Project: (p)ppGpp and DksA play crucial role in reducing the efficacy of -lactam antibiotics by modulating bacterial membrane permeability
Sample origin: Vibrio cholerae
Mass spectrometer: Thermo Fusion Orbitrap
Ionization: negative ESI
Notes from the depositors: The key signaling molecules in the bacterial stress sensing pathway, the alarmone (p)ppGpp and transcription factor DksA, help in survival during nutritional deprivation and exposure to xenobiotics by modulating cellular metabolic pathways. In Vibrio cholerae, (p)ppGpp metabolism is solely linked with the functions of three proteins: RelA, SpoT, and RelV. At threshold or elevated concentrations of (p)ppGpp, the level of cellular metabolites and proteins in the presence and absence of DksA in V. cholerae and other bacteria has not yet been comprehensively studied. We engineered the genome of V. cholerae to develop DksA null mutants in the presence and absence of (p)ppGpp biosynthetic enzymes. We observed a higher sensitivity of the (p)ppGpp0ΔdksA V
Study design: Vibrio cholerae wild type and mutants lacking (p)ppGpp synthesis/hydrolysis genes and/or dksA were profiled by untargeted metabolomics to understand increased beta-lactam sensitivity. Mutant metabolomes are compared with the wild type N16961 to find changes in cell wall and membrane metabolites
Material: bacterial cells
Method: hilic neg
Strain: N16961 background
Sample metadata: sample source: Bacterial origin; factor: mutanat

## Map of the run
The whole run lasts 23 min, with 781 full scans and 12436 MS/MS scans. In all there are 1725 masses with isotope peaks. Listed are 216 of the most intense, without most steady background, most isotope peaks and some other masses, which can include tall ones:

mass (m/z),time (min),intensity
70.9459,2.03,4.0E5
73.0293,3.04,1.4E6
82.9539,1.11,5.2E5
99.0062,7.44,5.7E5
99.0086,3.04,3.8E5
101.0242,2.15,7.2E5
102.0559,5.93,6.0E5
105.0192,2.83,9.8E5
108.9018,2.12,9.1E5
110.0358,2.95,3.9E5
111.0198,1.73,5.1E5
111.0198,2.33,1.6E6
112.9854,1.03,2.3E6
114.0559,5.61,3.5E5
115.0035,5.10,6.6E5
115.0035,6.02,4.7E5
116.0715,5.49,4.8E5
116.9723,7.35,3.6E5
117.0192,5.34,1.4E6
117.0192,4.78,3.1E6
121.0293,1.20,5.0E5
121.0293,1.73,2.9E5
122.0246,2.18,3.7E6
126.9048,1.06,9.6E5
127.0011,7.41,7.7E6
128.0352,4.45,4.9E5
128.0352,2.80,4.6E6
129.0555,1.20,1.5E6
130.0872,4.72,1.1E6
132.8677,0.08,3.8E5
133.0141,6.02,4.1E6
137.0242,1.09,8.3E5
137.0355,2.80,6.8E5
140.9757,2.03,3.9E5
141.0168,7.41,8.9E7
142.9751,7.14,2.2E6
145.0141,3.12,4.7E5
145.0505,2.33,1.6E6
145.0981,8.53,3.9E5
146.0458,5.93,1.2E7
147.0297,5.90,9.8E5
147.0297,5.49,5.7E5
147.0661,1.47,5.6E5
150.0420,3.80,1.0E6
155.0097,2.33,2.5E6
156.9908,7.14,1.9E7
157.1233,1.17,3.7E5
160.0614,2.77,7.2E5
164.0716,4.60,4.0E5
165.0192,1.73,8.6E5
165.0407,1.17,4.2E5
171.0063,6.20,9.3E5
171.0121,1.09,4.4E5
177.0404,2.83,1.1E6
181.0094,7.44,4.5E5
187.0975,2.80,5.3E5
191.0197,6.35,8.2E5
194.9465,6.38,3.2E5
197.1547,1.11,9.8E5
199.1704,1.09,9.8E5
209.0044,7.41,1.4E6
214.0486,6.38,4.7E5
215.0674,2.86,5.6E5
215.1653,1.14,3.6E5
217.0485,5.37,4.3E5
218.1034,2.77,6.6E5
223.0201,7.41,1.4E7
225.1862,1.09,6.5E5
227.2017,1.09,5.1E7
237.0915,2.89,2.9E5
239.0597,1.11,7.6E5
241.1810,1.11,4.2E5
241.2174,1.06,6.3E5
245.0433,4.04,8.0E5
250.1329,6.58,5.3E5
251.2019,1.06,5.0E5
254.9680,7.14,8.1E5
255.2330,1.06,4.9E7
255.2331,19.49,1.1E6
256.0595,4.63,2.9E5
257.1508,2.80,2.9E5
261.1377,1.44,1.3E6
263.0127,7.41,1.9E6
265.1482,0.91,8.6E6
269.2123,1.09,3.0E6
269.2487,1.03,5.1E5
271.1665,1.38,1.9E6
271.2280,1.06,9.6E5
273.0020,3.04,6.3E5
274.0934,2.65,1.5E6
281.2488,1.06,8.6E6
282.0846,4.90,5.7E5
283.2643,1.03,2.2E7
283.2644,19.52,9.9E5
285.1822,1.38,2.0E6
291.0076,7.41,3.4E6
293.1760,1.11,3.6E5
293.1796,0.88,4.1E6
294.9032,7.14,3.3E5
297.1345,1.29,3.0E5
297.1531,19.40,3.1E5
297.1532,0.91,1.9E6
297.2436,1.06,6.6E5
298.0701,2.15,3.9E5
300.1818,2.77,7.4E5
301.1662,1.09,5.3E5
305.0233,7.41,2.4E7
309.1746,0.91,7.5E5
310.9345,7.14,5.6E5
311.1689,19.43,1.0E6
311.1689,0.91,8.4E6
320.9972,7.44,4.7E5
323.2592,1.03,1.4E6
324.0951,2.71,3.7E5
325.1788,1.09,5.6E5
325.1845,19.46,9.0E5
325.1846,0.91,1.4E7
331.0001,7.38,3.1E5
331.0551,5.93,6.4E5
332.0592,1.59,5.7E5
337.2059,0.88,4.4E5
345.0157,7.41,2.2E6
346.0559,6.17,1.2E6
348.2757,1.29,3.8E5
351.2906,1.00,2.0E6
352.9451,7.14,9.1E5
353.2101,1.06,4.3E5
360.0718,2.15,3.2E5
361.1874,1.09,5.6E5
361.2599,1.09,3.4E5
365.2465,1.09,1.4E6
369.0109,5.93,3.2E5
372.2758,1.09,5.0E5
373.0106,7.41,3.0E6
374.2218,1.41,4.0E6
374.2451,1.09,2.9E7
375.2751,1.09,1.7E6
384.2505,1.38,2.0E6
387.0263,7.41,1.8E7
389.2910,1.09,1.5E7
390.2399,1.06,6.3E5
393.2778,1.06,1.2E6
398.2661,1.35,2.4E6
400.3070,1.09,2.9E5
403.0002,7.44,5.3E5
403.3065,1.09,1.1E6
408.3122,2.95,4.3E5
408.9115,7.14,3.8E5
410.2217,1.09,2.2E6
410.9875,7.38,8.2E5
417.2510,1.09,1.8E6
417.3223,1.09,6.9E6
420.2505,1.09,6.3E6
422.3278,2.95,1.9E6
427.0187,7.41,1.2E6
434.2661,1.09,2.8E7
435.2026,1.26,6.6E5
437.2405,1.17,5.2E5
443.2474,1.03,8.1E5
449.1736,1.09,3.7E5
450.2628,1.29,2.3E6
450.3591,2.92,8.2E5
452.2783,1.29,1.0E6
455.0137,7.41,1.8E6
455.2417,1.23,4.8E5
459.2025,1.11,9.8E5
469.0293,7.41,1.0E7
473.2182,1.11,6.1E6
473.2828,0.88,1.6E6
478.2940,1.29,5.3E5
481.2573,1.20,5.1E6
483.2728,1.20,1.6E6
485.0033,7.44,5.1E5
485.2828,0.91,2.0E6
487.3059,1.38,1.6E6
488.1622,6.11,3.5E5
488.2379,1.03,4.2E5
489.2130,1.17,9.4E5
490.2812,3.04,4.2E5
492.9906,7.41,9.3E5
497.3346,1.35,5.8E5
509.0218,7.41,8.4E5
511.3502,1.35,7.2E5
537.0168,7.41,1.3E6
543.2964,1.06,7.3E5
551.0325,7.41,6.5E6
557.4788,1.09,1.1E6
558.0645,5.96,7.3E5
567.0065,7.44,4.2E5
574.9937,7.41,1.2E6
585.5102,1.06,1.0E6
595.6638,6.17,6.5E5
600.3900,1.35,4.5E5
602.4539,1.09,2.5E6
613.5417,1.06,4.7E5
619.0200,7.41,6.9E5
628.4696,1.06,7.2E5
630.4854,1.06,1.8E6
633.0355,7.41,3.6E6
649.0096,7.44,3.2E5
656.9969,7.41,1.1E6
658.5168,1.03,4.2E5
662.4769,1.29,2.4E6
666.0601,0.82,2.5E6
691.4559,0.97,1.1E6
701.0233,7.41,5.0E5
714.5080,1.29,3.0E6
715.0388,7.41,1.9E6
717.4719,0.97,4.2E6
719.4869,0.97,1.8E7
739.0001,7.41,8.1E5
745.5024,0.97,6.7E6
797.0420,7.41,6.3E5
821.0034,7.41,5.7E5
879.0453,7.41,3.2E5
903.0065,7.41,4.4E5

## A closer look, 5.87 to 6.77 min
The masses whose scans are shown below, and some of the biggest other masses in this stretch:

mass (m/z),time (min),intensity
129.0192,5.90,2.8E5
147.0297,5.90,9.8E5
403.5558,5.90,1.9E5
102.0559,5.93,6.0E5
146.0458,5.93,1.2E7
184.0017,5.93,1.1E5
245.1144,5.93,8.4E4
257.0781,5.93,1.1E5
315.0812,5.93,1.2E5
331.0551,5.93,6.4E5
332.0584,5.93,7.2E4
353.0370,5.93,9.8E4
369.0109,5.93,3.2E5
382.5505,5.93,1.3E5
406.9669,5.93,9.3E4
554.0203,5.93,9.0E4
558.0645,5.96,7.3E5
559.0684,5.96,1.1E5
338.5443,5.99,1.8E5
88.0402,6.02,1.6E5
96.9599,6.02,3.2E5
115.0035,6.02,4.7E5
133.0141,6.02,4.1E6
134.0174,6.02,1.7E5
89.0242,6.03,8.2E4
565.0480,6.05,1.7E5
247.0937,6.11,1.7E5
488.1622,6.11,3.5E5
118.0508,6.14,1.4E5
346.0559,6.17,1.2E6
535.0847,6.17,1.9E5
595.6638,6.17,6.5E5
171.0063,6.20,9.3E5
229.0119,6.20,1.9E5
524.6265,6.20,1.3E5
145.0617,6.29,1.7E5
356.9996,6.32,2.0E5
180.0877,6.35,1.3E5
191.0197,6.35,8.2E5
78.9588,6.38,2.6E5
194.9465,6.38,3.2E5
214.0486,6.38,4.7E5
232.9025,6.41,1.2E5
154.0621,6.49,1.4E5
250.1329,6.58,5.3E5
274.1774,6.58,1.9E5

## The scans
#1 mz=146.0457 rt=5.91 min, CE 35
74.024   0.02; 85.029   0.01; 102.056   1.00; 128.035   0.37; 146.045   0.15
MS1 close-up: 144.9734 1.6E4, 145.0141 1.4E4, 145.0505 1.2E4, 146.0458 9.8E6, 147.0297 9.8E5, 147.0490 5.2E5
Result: [M-H]- of C5H9NO4: glutamic acid, NC(CCC(=O)O)C(=O)O. Likely class: Carboxylic acids and derivatives.
Candidates for C5H9NO4 [M-H]-, with the chance of each: 0.96 glutamic acid, NC(CCC(=O)O)C(=O)O; 0.04 something else
Peak assignments: 146.045 = precursor; 128.035 = C5H6NO3- (H2O lost); 102.056 = C4H8NO2- (CO2 lost)

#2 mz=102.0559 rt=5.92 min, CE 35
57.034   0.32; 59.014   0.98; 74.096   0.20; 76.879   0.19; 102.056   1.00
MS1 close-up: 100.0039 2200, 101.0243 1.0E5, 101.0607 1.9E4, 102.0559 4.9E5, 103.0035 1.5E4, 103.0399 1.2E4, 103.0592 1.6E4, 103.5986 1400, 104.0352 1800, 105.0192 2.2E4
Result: Appears at about the same time as scan 1, whose fragments include this mass, so it may be a piece broken off in the ion source. Going by this scan only: The ion is C4H8NO2-. May be an in-source fragment.
Peak assignments: 102.056 = precursor; 59.014 = C2H3O2- (C2H5N lost); 57.034 = C3H5O- (CH3NO lost)

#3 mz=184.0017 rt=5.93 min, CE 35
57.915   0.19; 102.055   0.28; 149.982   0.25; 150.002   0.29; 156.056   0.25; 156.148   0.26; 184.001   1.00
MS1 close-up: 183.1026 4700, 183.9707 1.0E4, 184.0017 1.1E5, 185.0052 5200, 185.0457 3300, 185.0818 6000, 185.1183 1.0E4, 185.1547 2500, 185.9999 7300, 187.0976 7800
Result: Tentative composition C3H7NO6P-. Some main peaks are unassigned, so the spectrum may be mixed.

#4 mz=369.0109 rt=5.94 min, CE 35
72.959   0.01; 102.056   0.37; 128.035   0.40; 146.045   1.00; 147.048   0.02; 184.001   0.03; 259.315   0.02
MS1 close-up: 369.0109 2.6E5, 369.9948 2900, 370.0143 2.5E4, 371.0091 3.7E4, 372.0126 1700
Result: No annotation.

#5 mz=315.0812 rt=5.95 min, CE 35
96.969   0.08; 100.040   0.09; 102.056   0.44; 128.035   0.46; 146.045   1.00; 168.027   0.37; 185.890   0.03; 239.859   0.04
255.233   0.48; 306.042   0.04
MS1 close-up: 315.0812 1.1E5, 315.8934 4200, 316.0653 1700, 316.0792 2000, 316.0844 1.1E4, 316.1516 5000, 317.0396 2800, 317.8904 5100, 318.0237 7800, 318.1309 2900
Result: Appears at about the same time as scan 1, and together they fit one molecule, C5H9NO4, as [M-H]- there and [2M+Na-2H]- here. The ion is then C10H16N2NaO8-.
Peak assignments: 168.027 = C5H7NNaO4-; 146.045 = C5H8NO4-; 128.035 = C5H6NO3-; 102.056 = C4H8NO2-; 100.040 = C4H6NO2-

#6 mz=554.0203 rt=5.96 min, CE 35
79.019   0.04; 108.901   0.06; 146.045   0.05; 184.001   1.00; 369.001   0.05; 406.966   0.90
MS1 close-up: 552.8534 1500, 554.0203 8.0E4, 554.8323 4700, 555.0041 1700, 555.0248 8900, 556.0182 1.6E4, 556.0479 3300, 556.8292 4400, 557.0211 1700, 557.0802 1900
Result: Formula candidates: C24H17BrN3O8-, score 0.08.

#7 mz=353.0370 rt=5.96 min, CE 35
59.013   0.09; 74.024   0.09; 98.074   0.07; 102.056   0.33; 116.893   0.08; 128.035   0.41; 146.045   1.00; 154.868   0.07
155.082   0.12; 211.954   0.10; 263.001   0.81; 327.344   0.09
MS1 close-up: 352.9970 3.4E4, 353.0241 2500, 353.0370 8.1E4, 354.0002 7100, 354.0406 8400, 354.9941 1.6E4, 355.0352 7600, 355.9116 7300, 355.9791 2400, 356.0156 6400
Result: No annotation.

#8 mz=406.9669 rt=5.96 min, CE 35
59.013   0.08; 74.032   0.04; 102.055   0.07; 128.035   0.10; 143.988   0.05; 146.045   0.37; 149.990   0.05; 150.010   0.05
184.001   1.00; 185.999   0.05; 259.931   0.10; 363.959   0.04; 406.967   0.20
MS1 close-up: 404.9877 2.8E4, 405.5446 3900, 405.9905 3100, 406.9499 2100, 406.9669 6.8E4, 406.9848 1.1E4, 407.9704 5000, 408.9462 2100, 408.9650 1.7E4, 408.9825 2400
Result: No annotation.

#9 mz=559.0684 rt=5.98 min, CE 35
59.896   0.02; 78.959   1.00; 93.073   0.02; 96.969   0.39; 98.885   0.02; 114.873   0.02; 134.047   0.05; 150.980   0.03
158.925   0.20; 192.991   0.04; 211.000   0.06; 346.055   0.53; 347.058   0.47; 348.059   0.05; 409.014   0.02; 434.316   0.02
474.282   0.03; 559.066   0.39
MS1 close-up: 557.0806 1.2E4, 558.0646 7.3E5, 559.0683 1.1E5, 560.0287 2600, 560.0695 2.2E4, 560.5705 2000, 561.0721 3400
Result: Tentatively Adenosine 5'-diphosphoribose, Nc1ncnc2c1ncn2C1OC(COP(=O)(O)OP(=O)(O)OCC2OC(O)C(O)C2O)C(O)C1O or a related isomer (C15H23N5O14P2, [M-H]-). What was isolated is the M+1 isotope of that ion.

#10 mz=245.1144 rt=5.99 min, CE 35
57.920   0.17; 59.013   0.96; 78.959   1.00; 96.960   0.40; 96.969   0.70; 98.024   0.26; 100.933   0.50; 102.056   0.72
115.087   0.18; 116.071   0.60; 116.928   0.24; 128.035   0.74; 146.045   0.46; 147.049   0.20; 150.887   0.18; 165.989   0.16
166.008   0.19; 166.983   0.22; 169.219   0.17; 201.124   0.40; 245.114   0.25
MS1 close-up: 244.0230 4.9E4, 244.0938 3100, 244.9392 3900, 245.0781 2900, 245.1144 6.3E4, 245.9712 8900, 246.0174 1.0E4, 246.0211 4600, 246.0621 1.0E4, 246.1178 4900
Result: The ion is C10H17N2O5-. Likely class: Carboxylic acids and derivatives.
Peak assignments: 245.114 = precursor; 201.124 = C9H17N2O3- (CO2 lost); 146.045 = C5H8NO4- (C5H9NO lost); 128.035 = C5H6NO3-; 116.071 = C5H10NO2-; 115.087 = C5H11N2O-; 102.056 = C4H8NO2-; 98.024 = C4H4NO2-; 59.013 = C2H3O2-

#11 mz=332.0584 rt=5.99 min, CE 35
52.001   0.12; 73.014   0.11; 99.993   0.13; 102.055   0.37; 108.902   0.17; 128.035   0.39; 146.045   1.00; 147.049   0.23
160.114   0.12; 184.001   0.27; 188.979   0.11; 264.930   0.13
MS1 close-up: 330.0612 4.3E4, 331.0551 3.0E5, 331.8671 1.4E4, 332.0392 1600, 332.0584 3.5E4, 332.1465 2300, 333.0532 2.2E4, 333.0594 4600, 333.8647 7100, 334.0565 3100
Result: Unknown.

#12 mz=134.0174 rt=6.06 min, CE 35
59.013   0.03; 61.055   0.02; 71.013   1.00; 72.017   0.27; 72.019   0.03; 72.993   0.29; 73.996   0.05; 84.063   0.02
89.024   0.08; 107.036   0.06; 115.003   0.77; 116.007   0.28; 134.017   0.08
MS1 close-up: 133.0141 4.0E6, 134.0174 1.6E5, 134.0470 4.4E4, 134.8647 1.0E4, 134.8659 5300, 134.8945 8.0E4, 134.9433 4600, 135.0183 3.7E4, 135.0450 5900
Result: Likely Malic acid, O=C(O)CC(O)C(=O)O (C4H6O5, [M-H]-). What was isolated is the M+1 isotope of that ion.

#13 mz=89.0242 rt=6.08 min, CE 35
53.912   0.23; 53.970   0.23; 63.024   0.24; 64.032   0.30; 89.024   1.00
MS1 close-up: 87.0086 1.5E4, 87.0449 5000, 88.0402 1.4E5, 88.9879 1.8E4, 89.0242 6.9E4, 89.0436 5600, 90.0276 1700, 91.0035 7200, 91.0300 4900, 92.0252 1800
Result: Tentative composition C3H5O3-. This scan alone may not settle the call.

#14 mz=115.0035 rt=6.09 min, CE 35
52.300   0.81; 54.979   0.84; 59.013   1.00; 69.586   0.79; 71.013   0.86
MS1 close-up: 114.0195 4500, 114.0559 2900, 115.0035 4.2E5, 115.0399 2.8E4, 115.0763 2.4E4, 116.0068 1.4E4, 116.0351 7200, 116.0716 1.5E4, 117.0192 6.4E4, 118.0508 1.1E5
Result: The ion is C4H3O4-. Some main peaks are unassigned, so the spectrum may be mixed.

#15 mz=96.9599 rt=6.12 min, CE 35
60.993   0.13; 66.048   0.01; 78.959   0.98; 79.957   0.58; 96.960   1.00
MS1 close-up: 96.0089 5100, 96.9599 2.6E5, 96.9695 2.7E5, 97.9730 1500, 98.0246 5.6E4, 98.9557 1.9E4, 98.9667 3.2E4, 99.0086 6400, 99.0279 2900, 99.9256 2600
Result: Likely inorganic or metal-containing ion. The spectrum may be mixed.

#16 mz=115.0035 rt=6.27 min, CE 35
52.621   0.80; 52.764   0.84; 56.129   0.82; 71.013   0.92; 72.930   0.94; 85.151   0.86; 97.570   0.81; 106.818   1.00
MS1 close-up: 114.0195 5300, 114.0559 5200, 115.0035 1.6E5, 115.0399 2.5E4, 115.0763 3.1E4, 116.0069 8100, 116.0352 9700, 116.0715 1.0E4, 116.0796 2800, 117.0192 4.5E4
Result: The ion is C4H3O4-. This scan alone may not settle the call. Some main peaks are unassigned, so the spectrum may be mixed.

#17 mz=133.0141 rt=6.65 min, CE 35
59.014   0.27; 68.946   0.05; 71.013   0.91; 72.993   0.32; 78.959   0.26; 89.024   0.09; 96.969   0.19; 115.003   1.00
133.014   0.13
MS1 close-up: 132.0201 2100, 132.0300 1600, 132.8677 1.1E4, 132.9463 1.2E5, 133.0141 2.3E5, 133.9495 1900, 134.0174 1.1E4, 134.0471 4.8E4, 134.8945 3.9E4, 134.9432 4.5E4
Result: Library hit: Malic acid; C4H6O5; [M-H]-; O=C(O)CC(O)C(=O)O. No standard was run, so an isomer is possible. Compound class: Organic acids and derivatives / Hydroxy acids and derivatives.
Peak assignments: 133.014 = precursor; 115.003 = C4H3O4- (H2O lost); 89.024 = C3H5O3- (CO2 lost); 72.993 = C2HO3- (C2H4O2 lost); 71.013 = C3H3O2- (CH2O3 lost); 59.014 = C2H3O2- acetate or sugar cross-ring ion

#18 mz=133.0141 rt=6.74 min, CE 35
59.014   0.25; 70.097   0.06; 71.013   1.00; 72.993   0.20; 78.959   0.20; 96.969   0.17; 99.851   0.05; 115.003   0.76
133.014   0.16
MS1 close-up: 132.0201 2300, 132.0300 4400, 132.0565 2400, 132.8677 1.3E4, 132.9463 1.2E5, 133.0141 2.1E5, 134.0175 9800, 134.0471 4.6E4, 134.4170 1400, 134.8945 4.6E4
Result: The ion is C4H5O5-.
Peak assignments: 133.014 = precursor; 115.003 = C4H3O4- (H2O lost); 72.993 = C2HO3- (C2H4O2 lost); 71.013 = C3H3O2- (CH2O3 lost); 59.014 = C2H3O2- (C2H2O3 lost)

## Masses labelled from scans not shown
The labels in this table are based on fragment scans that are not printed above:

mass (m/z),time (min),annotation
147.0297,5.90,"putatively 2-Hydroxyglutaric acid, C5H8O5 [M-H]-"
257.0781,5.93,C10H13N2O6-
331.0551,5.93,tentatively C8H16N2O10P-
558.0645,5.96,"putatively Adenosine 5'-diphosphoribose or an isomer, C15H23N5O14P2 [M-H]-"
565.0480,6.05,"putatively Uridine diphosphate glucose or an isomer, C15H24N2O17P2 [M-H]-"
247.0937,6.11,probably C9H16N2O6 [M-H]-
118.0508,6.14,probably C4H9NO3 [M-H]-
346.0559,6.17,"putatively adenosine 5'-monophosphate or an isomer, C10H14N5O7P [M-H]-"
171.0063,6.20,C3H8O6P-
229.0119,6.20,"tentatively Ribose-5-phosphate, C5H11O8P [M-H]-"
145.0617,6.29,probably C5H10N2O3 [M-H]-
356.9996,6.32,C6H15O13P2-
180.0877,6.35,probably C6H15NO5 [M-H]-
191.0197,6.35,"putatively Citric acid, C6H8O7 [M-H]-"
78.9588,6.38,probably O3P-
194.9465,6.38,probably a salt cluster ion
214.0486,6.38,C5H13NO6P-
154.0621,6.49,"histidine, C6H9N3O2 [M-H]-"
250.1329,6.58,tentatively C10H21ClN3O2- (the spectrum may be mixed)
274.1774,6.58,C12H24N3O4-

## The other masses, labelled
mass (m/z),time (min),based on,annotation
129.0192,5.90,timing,probably [M-H-H2O]- of the molecule that gives 147.0297 (putatively 2-Hydroxyglutaric acid)
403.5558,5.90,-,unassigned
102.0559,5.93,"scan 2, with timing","C4H8NO2-, probably an in-source fragment of the molecule that gives 146.0458 (glutamic acid)"
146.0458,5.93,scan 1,"glutamic acid, C5H9NO4 [M-H]-"
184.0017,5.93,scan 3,tentatively C3H7NO6P- (the spectrum may be mixed)
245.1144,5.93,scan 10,C10H17N2O5-
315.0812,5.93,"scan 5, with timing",probably [2M+Na-2H]- of the molecule that gives 146.0458 (glutamic acid)
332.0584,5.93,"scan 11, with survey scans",probably an isotope peak of 331.0551
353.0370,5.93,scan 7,unassigned
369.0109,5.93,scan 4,unassigned
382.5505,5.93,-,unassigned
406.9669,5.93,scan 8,unassigned
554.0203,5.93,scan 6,unassigned
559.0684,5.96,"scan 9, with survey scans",probably an isotope peak of 558.0645
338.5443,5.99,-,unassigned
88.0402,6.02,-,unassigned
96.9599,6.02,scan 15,probably an inorganic or metal-containing ion
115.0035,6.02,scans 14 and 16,probably C4H3O4- (the spectrum may be mixed)
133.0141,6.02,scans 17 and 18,"putatively Malic acid, C4H6O5 [M-H]-"
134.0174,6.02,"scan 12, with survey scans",probably an isotope peak of 133.0141
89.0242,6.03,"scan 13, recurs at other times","tentatively C3H5O3- (perhaps background, or a peak's tail)"
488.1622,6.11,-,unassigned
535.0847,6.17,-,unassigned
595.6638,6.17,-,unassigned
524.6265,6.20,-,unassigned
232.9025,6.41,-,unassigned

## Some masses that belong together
- At 5.90 min, 2 masses probably come from one molecule, putatively 2-Hydroxyglutaric acid (C5H8O5): 147.0297 [M-H]- and 129.0192 [M-H-H2O]-.
- At 5.93 min, 3 masses probably come from one molecule, glutamic acid (C5H9NO4): 146.0458 [M-H]-, 315.0812 [2M+Na-2H]- and 102.0559 fragment.